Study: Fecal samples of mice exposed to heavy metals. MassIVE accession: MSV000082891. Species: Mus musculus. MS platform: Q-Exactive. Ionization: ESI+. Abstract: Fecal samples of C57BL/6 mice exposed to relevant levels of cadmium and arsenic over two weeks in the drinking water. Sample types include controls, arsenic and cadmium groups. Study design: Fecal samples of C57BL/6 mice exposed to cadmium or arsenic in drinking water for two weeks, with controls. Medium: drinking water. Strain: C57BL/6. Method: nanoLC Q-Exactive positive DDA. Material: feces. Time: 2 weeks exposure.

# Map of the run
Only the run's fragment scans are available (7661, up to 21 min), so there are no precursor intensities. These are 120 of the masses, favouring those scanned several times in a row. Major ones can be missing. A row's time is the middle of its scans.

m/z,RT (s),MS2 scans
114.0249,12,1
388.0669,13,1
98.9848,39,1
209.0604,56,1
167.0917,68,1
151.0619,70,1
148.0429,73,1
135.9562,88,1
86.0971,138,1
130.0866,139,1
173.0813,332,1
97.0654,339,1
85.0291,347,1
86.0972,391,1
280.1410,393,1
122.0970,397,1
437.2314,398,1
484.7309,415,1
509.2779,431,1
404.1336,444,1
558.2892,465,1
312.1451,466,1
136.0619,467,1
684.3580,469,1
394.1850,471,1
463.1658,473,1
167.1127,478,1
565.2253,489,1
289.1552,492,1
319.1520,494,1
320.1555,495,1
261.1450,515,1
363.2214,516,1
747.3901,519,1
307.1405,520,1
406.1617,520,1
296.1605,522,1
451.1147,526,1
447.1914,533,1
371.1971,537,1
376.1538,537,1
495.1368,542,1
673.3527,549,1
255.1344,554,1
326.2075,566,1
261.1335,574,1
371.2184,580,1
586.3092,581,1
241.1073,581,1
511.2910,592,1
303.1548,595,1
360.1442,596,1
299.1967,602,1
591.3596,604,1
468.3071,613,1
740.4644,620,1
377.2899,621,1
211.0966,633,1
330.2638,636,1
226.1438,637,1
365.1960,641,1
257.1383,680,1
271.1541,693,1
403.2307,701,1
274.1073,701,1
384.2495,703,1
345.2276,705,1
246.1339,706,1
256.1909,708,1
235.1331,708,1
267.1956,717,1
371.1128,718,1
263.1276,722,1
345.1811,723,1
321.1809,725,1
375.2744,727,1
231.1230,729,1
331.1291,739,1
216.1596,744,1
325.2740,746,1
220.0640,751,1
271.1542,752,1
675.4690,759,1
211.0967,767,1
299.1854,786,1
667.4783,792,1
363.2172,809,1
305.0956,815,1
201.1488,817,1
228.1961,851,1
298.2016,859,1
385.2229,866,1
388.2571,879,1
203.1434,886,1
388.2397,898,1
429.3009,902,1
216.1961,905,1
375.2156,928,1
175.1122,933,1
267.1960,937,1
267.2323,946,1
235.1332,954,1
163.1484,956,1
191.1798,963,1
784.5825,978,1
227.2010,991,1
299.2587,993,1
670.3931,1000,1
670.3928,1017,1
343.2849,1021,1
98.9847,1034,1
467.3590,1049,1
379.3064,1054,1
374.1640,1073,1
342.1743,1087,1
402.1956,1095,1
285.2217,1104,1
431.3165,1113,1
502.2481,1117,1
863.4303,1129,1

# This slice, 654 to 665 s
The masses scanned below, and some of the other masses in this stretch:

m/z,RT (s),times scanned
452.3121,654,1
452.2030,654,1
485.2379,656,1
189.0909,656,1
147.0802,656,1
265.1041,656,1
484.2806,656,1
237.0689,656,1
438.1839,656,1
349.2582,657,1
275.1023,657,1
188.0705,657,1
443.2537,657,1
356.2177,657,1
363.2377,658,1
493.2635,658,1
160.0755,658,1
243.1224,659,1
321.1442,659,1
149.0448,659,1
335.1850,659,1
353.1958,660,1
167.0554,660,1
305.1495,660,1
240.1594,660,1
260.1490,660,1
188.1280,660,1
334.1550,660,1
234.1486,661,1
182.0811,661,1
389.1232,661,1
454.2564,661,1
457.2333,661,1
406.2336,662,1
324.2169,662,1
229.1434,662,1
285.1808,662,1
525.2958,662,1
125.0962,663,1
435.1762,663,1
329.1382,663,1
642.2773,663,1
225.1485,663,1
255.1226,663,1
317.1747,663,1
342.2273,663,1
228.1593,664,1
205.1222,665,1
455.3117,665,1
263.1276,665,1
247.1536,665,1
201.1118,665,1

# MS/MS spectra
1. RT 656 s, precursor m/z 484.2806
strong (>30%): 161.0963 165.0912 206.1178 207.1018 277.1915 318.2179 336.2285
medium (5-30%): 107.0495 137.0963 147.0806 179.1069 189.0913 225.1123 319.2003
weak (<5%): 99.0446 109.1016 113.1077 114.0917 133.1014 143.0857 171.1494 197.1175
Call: Tentatively CC(=O)NCCCCN(CCCNC(=O)CCc1ccc(O)cc1)C(=O)CCc1ccc(O)cc1 (C27H37N3O5, [M+H]+). Confidence 0.60.
Candidates for C27H37N3O5 [M+H]+, with the chance of each:
- CC(=O)NCCCCN(CCCNC(=O)CCc1ccc(O)cc1)C(=O)CCc1ccc(O)cc1 (60%)
- other (40%)
Peak assignments:
- 336.2285 C18H30N3O3+
- 318.2179 C18H28N3O2+
- 277.1915 C16H25N2O2+
- 225.1123 C12H17O4+
- 207.1018 C12H15O3+
- 206.1178 C12H16NO2+
- 189.0913 C12H13O2+
- 179.1069 C11H15O2+
- 171.1494 C9H19N2O+
- 165.0912 C10H13O2+
- 161.0963 C11H13O+
- 147.0806 C10H11O+
- 143.0857 C11H11+
- 137.0963 C9H13O+
- 133.1014 C10H13+
- 109.1016 C8H13+
- 107.0495 C7H7O+
- 99.0446 C5H7O2+

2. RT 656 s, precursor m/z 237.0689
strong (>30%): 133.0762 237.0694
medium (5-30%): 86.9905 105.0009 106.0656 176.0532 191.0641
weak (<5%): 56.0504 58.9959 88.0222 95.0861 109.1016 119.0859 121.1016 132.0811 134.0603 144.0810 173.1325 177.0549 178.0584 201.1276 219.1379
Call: Ion C11H13N2O2S+, likely [M+H]+ of C11H12N2O2S; structure open. Confidence 0.81. Likely class: Carboxylic acids and derivatives.
Candidates for C11H12N2O2S [M+H]+, with the chance of each:
- CNc1ccccc1C1=NC(C(=O)O)CS1 (in silico) (14%)
- other (86%)
Peak assignments:
- 237.0694 C11H13N2O2S+ (precursor)
- 191.0641 C10H11N2S+ loss of CH2O2
- 176.0532 C10H10NS+ loss of CH3NO2
- 133.0762 C8H9N2+
- 109.1016 C8H13+
- 106.0656 C7H8N+
- 105.0009 C3H5O2S+
- 95.0861 C7H11+
- 86.9905 C3H3OS+

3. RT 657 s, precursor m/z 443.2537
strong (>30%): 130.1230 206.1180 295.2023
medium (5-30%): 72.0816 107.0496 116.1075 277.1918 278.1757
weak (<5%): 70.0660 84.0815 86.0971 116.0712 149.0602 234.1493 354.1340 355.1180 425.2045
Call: Ion C25H35N2O5+, likely [M+H]+ of C25H34N2O5; structure open. Confidence 0.81.
Candidates for C25H34N2O5 [M+H]+, with the chance of each:
- O=C(CCc1ccc(O)cc1)NCCCN(CCCCO)C(=O)CCc1ccc(O)cc1 (in silico) (18%)
- other (82%)
Peak assignments:
- 295.2023 C16H27N2O3+
- 278.1757 C16H24NO3+
- 277.1918 C16H25N2O2+
- 234.1493 C14H20NO2+
- 206.1180 C12H16NO2+
- 130.1230 C7H16NO+
- 116.1075 C6H14NO+
- 107.0496 C7H7O+
- 72.0816 C4H10N+

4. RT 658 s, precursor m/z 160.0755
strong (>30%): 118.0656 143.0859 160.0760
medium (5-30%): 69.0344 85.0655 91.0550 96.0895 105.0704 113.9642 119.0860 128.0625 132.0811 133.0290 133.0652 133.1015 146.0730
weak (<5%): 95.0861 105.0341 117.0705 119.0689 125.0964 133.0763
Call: Likely Indole-3-acetaldehyde, O=CCc1c[nH]c2ccccc12 (C10H9NO, [M+H]+). Confidence 0.71. Likely class: Indoles and derivatives.
Candidates for C10H9NO [M+H]+, with the chance of each:
- Indole-3-acetaldehyde, O=CCc1c[nH]c2ccccc12 (71%)
- other (29%)
Peak assignments:
- 160.0760 C10H10NO+ (precursor)
- 133.0652 C9H9O+ loss of HCN
- 132.0811 C9H10N+ loss of CO
- 118.0656 C8H8N+ loss of C2H2O
- 117.0705 C9H9+ loss of HNCO
- 105.0704 C8H9+ loss of C2HNO
- 91.0550 C7H7+ loss of C3H3NO
- 69.0344 C4H5O+ loss of C6H5N

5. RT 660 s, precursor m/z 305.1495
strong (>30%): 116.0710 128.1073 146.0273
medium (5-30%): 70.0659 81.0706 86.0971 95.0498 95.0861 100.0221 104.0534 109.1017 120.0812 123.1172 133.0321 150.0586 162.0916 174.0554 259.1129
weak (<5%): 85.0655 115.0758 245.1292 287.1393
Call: Best ion formula, uncertain: C16H21N2O4+. A better scan would help confirm this. Confidence 0.73.
Candidates for C16H20N2O4 [M+H]+, with the chance of each:
- CC(=O)NC(Cc1ccccc1)C(=O)N1CCCC1C(=O)O (46%)
- other (54%)
Peak assignments:
- 174.0554 C10H8NO2+
- 162.0916 C10H12NO+
- 128.1073 C7H14NO+
- 123.1172 C9H15+
- 120.0812 C8H10N+
- 116.0710 C5H10NO2+
- 109.1017 C8H13+
- 95.0861 C7H11+
- 95.0498 C6H7O+
- 86.0971 C5H12N+
- 81.0706 C6H9+
- 70.0659 C4H8N+

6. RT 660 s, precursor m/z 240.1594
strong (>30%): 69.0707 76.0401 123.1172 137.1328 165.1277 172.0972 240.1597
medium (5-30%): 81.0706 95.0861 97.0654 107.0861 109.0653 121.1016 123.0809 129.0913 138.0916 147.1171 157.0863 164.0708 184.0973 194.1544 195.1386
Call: Best ion formula, uncertain: C13H22NO3+. Confidence 0.81. Likely class: Carboxylic acids and derivatives.
Peak assignments:
- 240.1597 C13H22NO3+ (precursor)
- 195.1386 C12H19O2+ loss of CH3NO
- 194.1544 C12H20NO+ loss of CH2O2
- 184.0973 C9H14NO3+ loss of C4H8
- 172.0972 C8H14NO3+ loss of C5H8
- 165.1277 C11H17O+ loss of C2H5NO2
- 157.0863 C8H13O3+ loss of C5H9N
- 147.1171 C11H15+ loss of C2H7NO3
- 138.0916 C8H12NO+
- 137.1328 C10H17+
- 129.0913 C7H13O2+
- 123.1172 C9H15+
- 123.0809 C8H11O+
- 121.1016 C9H13+
- 109.0653 C7H9O+
- 107.0861 C8H11+
- 97.0654 C6H9O+
- 95.0861 C7H11+
- 81.0706 C6H9+
- 76.0401 C2H6NO2+
- 69.0707 C5H9+

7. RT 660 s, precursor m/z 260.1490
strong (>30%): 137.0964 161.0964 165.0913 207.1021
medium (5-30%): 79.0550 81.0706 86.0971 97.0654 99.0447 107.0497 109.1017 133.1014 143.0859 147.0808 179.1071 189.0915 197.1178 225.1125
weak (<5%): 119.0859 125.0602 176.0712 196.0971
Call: Ion C12H22NO5+, likely [M+NH4]+ of C12H18O5; structure open. Confidence 0.99.
Peak assignments:
- 225.1125 C12H17O4+ loss of H2O + NH3
- 207.1021 C12H15O3+ loss of 2 H2O + NH3
- 197.1178 C11H17O3+ loss of CH5NO2
- 196.0971 C10H14NO3+
- 189.0915 C12H13O2+
- 179.1071 C11H15O2+
- 176.0712 C10H10NO2+
- 165.0913 C10H13O2+
- 161.0964 C11H13O+
- 147.0808 C10H11O+
- 143.0859 C11H11+
- 137.0964 C9H13O+
- 133.1014 C10H13+
- 125.0602 C7H9O2+
- 119.0859 C9H11+
- 109.1017 C8H13+
- 107.0497 C7H7O+
- 99.0447 C5H7O2+
- 97.0654 C6H9O+
- 81.0706 C6H9+
- 79.0550 C6H7+

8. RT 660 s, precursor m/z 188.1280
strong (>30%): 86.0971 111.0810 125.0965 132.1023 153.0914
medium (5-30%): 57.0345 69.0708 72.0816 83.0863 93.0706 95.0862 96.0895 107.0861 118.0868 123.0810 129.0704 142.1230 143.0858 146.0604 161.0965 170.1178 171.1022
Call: Composition C9H18NO3+; not identified further. Confidence 1.00.
Peak assignments:
- 171.1022 C9H15O3+ loss of NH3
- 170.1178 C9H16NO2+ loss of H2O
- 153.0914 C9H13O2+ loss of H2O + NH3
- 142.1230 C8H16NO+ loss of CH2O2
- 132.1023 C6H14NO2+ loss of C3H4O
- 125.0965 C8H13O+ loss of CH5NO2
- 123.0810 C8H11O+
- 118.0868 C5H12NO2+ loss of C4H6O
- 111.0810 C7H11O+ loss of C2H7NO2
- 107.0861 C8H11+
- 95.0862 C7H11+ loss of C2H7NO3
- 93.0706 C7H9+
- 86.0971 C5H12N+
- 83.0863 C6H11+
- 72.0816 C4H10N+
- 69.0708 C5H9+
- 57.0345 C3H5O+

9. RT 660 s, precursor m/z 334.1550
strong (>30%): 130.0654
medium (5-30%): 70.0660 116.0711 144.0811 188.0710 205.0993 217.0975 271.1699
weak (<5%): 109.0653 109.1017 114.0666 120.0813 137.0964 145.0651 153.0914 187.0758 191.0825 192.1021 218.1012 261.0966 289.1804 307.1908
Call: Tentatively O=C(O)C(Cc1c[nH]c2ccccc12)NCc1c[nH]c2ccccc12 (C20H19N3O2, [M+H]+). Confidence 0.62. Likely class: Indoles and derivatives.
Candidates for C20H19N3O2 [M+H]+, with the chance of each:
- O=C(O)C(Cc1c[nH]c2ccccc12)NCc1c[nH]c2ccccc12 (62%)
- other (38%)
Peak assignments:
- 217.0975 C12H13N2O2+
- 191.0825 C10H11N2O2+
- 188.0710 C11H10NO2+
- 153.0914 C9H13O2+
- 145.0651 C10H9O+
- 144.0811 C10H10N+
- 130.0654 C9H8N+
- 116.0711 C5H10NO2+
- 109.1017 C8H13+
- 70.0660 C4H8N+

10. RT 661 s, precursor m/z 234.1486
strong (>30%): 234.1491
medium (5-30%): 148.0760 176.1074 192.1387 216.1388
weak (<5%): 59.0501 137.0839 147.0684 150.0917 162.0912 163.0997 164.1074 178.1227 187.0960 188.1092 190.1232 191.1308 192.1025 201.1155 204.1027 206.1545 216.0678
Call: Composition C14H20NO2+; not identified further. Confidence 0.97.
Peak assignments:
- 234.1491 C14H20NO2+ (precursor)
- 216.1388 C14H18NO+ loss of H2O
- 206.1545 C13H20NO+ loss of CO
- 204.1027 C12H14NO2+ loss of C2H6
- 201.1155 C13H15NO+•
- 192.1387 C12H18NO+ loss of C2H2O
- 192.1025 C11H14NO2+ loss of C3H6
- 190.1232 C12H16NO+ loss of C2H4O
- 178.1227 C11H16NO+ loss of C3H4O
- 176.1074 C11H14NO+ loss of C3H6O
- 164.1074 C10H14NO+ loss of C4H6O
- 162.0912 C10H12NO+ loss of C4H8O
- 150.0917 C9H12NO+ loss of C5H8O
- 148.0760 C9H10NO+ loss of C5H10O
- 59.0501 C3H7O+

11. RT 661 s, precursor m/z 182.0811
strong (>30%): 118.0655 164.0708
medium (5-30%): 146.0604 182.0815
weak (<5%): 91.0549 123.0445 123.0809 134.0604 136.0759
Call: Ion C9H12NO3+, likely [M+H]+ of C9H11NO3; structure open. Confidence 0.99.
Candidates for C9H11NO3 [M+H]+, with the chance of each:
- Threo-3-Phenylserine, NC(C(=O)O)C(O)c1ccccc1 (13%)
- other (87%)
Peak assignments:
- 182.0815 C9H12NO3+ (precursor)
- 164.0708 C9H10NO2+ loss of H2O
- 146.0604 C9H8NO+ loss of 2 H2O
- 118.0655 C8H8N+ loss of CH2O2 + H2O

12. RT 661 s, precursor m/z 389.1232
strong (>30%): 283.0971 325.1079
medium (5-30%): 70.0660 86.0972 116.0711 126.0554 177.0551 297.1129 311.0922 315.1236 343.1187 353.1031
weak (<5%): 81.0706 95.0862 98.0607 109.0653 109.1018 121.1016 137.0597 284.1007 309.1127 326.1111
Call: Ion C20H21O8+, likely [M+H]+ of C20H20O8; structure open. Confidence 0.87.
Peak assignments:
- 353.1031 C20H17O6+ loss of 2 H2O
- 343.1187 C19H19O6+ loss of CH2O2
- 325.1079 C19H17O5+ loss of CH2O2 + H2O
- 315.1236 C18H19O5+ loss of C2H2O3
- 311.0922 C18H15O5+ loss of C2H6O3
- 297.1129 C18H17O4+ loss of C2H4O4
- 283.0971 C17H15O4+
- 177.0551 C10H9O3+

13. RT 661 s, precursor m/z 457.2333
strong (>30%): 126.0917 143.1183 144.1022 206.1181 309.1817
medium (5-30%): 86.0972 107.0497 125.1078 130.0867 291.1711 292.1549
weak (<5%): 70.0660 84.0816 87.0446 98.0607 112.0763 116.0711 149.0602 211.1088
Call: Best ion formula, uncertain: C25H33N2O6+. Confidence 0.50.
Candidates for C25H32N2O6 [M+H]+, with the chance of each:
- O=C(O)CCCN(CCCNC(=O)CCc1ccc(O)cc1)C(=O)CCc1ccc(O)cc1 (in silico) (12%)
- other (88%)
Peak assignments:
- 309.1817 C16H25N2O4+
- 292.1549 C16H22NO4+
- 291.1711 C16H23N2O3+
- 206.1181 C12H16NO2+
- 144.1022 C7H14NO2+
- 143.1183 C7H15N2O+
- 130.0867 C6H12NO2+
- 126.0917 C7H12NO+
- 125.1078 C7H13N2+
- 116.0711 C5H10NO2+
- 107.0497 C7H7O+
- 86.0972 C5H12N+
- 84.0816 C5H10N+

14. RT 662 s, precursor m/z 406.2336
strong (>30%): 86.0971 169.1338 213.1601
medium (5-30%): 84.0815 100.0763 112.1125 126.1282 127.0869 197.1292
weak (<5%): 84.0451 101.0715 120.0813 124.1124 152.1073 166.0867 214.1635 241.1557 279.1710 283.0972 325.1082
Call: Ion C21H32N3O5+, likely [M+H]+ of C21H31N3O5; structure open. Confidence 0.95.
Peak assignments:
- 279.1710 C15H23N2O3+
- 213.1601 C11H21N2O2+
- 197.1292 C10H17N2O2+
- 169.1338 C9H17N2O+
- 127.0869 C6H11N2O+
- 126.1282 C8H16N+
- 112.1125 C7H14N+
- 100.0763 C5H10NO+
- 86.0971 C5H12N+
- 84.0815 C5H10N+

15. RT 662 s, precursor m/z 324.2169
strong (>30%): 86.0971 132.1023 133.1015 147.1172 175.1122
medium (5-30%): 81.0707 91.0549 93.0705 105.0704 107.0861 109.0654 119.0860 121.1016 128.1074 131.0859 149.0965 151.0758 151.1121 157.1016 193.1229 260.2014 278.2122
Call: Tentative: JA-L-Ile (C18H29NO4, [M+H]+), O=C(CC1CCC(=O)C1CC=CCC)NC(C(=O)O)C(C)CC, or a close isomer. (Organic acids and derivatives / Carboxylic acids and derivatives).
Peak assignments:
- 278.2122 C17H28NO2+ loss of CH2O2
- 260.2014 C17H26NO+ loss of CH2O2 + H2O
- 193.1229 C12H17O2+
- 175.1122 C12H15O+
- 151.1121 C10H15O+
- 149.0965 C10H13O+
- 147.1172 C11H15+
- 133.1015 C10H13+
- 132.1023 C6H14NO2+
- 131.0859 C10H11+
- 128.1074 C7H14NO+
- 121.1016 C9H13+
- 119.0860 C9H11+
- 109.0654 C7H9O+
- 107.0861 C8H11+
- 105.0704 C8H9+
- 93.0705 C7H9+
- 91.0549 C7H7+
- 86.0971 C5H12N+
- 81.0707 C6H9+

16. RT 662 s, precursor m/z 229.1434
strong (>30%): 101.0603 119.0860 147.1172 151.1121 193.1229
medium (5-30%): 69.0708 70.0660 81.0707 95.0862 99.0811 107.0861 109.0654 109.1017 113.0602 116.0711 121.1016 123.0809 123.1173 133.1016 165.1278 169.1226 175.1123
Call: Mass differences fit 2 H2O to 193.1229, 3 H2O to 175.1123, C2H4O2 to 169.1226, CH2O2 + H2O to 165.1278. Fragments with one fitting formula: 123.1173 C9H15+, 121.1016 C9H13+, 113.0602 C6H9O2+, 109.1017 C8H13+, 109.0654 C7H9O+, 107.0861 C8H11+, 101.0603 C5H9O2+, 99.0811 C6H11O+, 95.0862 C7H11+, 81.0707 C6H9+, 70.0660 C4H8N+, 69.0708 C5H9+. Formula: undetermined. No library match.

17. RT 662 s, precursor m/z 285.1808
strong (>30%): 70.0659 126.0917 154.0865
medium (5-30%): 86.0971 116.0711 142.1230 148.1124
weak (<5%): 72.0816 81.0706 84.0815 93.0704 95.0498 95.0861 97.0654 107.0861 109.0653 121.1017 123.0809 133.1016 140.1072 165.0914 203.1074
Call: Ion C14H25N2O4+, likely [M+H]+ of C14H24N2O4; structure open. Confidence 0.97. Likely class: Carboxylic acids and derivatives.
Candidates for C14H24N2O4 [M+H]+, with the chance of each:
- CCC(=O)NC(C(=O)N1CCCC1C(=O)O)C(C)CC (in silico) (9%)
- CCC(=O)NC(CC(C)C)C(=O)N1CCCC1C(=O)O (in silico) (4%)
- other (87%)
Peak assignments:
- 154.0865 C8H12NO2+
- 148.1124 C10H14N+
- 142.1230 C8H16NO+
- 140.1072 C8H14NO+
- 126.0917 C7H12NO+
- 116.0711 C5H10NO2+
- 86.0971 C5H12N+
- 70.0659 C4H8N+

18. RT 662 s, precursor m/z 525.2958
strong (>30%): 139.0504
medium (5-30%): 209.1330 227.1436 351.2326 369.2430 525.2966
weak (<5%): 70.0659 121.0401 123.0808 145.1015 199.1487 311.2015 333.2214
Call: Fragments with one fitting formula: 139.0504 C6H7N2O2+. Candidate ion formulas, none certain: C30H41N2O6+, score 0.19. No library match.

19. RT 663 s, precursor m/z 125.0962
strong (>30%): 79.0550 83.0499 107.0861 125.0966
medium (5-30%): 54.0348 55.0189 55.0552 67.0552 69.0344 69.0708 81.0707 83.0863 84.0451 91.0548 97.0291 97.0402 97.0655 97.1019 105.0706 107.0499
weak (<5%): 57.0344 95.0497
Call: Ion C8H13O+, likely [M+H]+ of C8H12O; structure open. Confidence 0.78.
Peak assignments:
- 125.0966 C8H13O+ (precursor)
- 107.0861 C8H11+ loss of H2O
- 97.1019 C7H13+ loss of CO
- 97.0655 C6H9O+ loss of C2H4
- 95.0497 C6H7O+ loss of C2H6
- 91.0548 C7H7+
- 83.0863 C6H11+ loss of C2H2O
- 83.0499 C5H7O+ loss of C3H6
- 81.0707 C6H9+ loss of C2H4O
- 79.0550 C6H7+ loss of C2H6O
- 69.0708 C5H9+ loss of C3H4O
- 69.0344 C4H5O+ loss of C4H8
- 67.0552 C5H7+ loss of C3H6O
- 57.0344 C3H5O+ loss of C5H8
- 55.0552 C4H7+ loss of C4H6O
- 55.0189 C3H3O+ loss of C5H10

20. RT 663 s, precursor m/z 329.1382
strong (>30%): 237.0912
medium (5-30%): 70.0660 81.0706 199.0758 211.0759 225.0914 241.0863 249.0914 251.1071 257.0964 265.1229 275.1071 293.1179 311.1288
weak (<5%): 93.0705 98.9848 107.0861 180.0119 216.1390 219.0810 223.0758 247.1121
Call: Composition C19H21O5+; not identified further. Confidence 1.00. Likely class: Diarylheptanoids.
Peak assignments:
- 311.1288 C19H19O4+ loss of H2O
- 293.1179 C19H17O3+ loss of 2 H2O
- 275.1071 C19H15O2+ loss of 3 H2O
- 265.1229 C18H17O2+ loss of CH2O2 + H2O
- 257.0964 C19H13O+
- 251.1071 C17H15O2+ loss of C2H6O3
- 249.0914 C17H13O2+
- 241.0863 C15H13O3+ loss of C4H8O2
- 237.0912 C16H13O2+ loss of C3H8O3
- 225.0914 C15H13O2+
- 223.0758 C15H11O2+
- 219.0810 C16H11O+
- 211.0759 C14H11O2+
- 199.0758 C13H11O2+
- 81.0706 C6H9+

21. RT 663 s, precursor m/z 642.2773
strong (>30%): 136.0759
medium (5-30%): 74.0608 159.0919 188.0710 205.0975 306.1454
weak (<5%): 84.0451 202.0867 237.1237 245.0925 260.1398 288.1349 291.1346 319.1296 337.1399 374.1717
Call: Composition C31H40N5O10+; not identified further. Confidence 0.99. Likely class: Carboxylic acids and derivatives.
Peak assignments:
- 306.1454 C15H20N3O4+
- 205.0975 C11H13N2O2+
- 188.0710 C11H10NO2+
- 159.0919 C10H11N2+
- 136.0759 C8H10NO+
- 74.0608 C3H8NO+

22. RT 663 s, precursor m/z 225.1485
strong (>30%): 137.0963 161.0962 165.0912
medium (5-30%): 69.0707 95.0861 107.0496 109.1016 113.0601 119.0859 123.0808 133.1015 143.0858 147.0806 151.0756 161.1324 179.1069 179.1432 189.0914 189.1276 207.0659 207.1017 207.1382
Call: Composition C13H21O3+; not identified further. Confidence 0.98.
Peak assignments:
- 207.1382 C13H19O2+ loss of H2O
- 189.1276 C13H17O+ loss of 2 H2O
- 179.1432 C12H19O+ loss of CH2O2
- 179.1069 C11H15O2+ loss of C2H6O
- 165.0912 C10H13O2+ loss of C3H8O
- 161.1324 C12H17+ loss of CH2O2 + H2O
- 161.0962 C11H13O+
- 151.0756 C9H11O2+ loss of C4H10O
- 147.0806 C10H11O+
- 143.0858 C11H11+
- 137.0963 C9H13O+ loss of C4H8O2
- 133.1015 C10H13+ loss of C3H8O3
- 123.0808 C8H11O+
- 119.0859 C9H11+
- 113.0601 C6H9O2+
- 109.1016 C8H13+
- 107.0496 C7H7O+
- 95.0861 C7H11+
- 69.0707 C5H9+

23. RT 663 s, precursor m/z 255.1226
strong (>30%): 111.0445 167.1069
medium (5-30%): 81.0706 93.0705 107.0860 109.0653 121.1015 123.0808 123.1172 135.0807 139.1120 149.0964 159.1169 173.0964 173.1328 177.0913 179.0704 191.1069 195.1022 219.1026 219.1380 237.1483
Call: Ion C13H19O5+, likely [M+H]+ of C13H18O5; structure open. Confidence 0.89.
Candidates for C13H18O5 [M+H]+, with the chance of each:
- CC(=O)C(CC(=O)O)C1=C(O)CC(C)(C)CC1=O (12%)
- other (88%)
Peak assignments:
- 219.1026 C13H15O3+ loss of 2 H2O
- 195.1022 C11H15O3+ loss of C2H4O2
- 191.1069 C12H15O2+ loss of CH2O2 + H2O
- 179.0704 C10H11O3+ loss of C3H8O2
- 177.0913 C11H13O2+ loss of C2H6O3
- 173.0964 C12H13O+
- 167.1069 C10H15O2+ loss of C3H4O3
- 159.1169 C12H15+ loss of CH4O5
- 149.0964 C10H13O+
- 139.1120 C9H15O+
- 135.0807 C9H11O+
- 123.1172 C9H15+
- 123.0808 C8H11O+
- 121.1015 C9H13+
- 111.0445 C6H7O2+
- 109.0653 C7H9O+
- 107.0860 C8H11+
- 93.0705 C7H9+
- 81.0706 C6H9+

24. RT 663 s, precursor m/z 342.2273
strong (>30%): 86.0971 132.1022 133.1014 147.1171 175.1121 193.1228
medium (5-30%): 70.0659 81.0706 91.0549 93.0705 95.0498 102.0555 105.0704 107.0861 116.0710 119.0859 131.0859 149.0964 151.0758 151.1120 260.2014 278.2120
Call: Ion C18H32NO5+, likely [M+H]+ of C18H31NO5; structure open. Confidence 0.98. Likely class: Carboxylic acids and derivatives.
Peak assignments:
- 278.2120 C17H28NO2+ loss of CH2O2 + H2O
- 260.2014 C17H26NO+
- 193.1228 C12H17O2+
- 175.1121 C12H15O+
- 151.1120 C10H15O+
- 151.0758 C9H11O2+
- 149.0964 C10H13O+
- 147.1171 C11H15+
- 133.1014 C10H13+
- 132.1022 C6H14NO2+
- 131.0859 C10H11+
- 119.0859 C9H11+
- 116.0710 C5H10NO2+
- 107.0861 C8H11+
- 105.0704 C8H9+
- 102.0555 C4H8NO2+
- 95.0498 C6H7O+
- 93.0705 C7H9+
- 91.0549 C7H7+
- 86.0971 C5H12N+
- 81.0706 C6H9+
- 70.0659 C4H8N+

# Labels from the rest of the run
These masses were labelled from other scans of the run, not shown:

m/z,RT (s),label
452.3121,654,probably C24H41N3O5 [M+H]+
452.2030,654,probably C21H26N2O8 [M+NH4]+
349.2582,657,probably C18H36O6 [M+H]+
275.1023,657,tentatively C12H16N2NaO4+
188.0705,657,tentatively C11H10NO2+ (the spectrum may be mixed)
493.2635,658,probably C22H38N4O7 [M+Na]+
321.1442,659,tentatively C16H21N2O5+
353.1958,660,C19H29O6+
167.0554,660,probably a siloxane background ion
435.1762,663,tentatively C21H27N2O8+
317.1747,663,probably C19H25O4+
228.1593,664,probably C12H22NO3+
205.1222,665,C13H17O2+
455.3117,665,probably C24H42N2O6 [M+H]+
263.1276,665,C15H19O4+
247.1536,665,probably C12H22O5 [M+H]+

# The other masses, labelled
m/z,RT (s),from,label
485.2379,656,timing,probably [2M+H]+ of the molecule that gives 260.1490 (C12H18O5)
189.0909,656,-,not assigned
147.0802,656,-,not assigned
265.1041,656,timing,probably [M+Na]+ of the molecule that gives 260.1490 (C12H18O5)
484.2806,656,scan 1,"tentatively CC(=O)NCCCCN(CCCNC(=O)CCc1ccc(O)cc1)C(=O)CCc1ccc(O)cc1, C27H37N3O5 [M+H]+"
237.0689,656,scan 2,probably C11H12N2O2S [M+H]+
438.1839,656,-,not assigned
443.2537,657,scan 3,probably C25H34N2O5 [M+H]+
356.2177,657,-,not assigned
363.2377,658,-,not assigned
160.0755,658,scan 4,"likely Indole-3-acetaldehyde, C10H9NO [M+H]+"
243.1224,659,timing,probably [M+H]+ of the molecule that gives 260.1490 (C12H18O5)
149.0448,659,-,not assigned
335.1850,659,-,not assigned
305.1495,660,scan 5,tentatively C16H21N2O4+
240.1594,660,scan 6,tentatively C13H22NO3+
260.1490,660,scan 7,probably C12H18O5 [M+NH4]+
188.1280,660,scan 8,C9H18NO3+
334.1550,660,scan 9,"tentatively O=C(O)C(Cc1c[nH]c2ccccc12)NCc1c[nH]c2ccccc12, C20H19N3O2 [M+H]+"
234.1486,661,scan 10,C14H20NO2+
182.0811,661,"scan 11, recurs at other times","probably C9H11NO3 [M+H]+ (perhaps background, or a peak's tail)"
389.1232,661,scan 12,probably C20H20O8 [M+H]+
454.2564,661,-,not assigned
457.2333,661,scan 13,tentatively C25H33N2O6+
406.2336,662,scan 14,probably C21H31N3O5 [M+H]+
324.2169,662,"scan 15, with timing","tentatively JA-L-Ile or an isomer, C18H29NO4 [M+H]+, though it may just be [M+H-H2O]+ of the molecule that gives 342.2273 (C18H31NO5)"
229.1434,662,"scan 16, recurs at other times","not assigned (perhaps background, or a peak's tail)"
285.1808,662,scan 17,probably C14H24N2O4 [M+H]+
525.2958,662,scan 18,not assigned
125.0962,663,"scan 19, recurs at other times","probably C8H12O [M+H]+ (perhaps background, or a peak's tail)"
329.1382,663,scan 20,C19H21O5+
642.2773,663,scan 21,C31H40N5O10+
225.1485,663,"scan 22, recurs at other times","C13H21O3+ (perhaps background, or a peak's tail)"
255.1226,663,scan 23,probably C13H18O5 [M+H]+
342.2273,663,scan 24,probably C18H31NO5 [M+H]+
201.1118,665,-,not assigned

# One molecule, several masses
- At 660 s, 4 masses probably come from one molecule, C12H18O5: 260.1490 [M+NH4]+, 243.1224 [M+H]+, 265.1041 [M+Na]+ and 485.2379 [2M+H]+.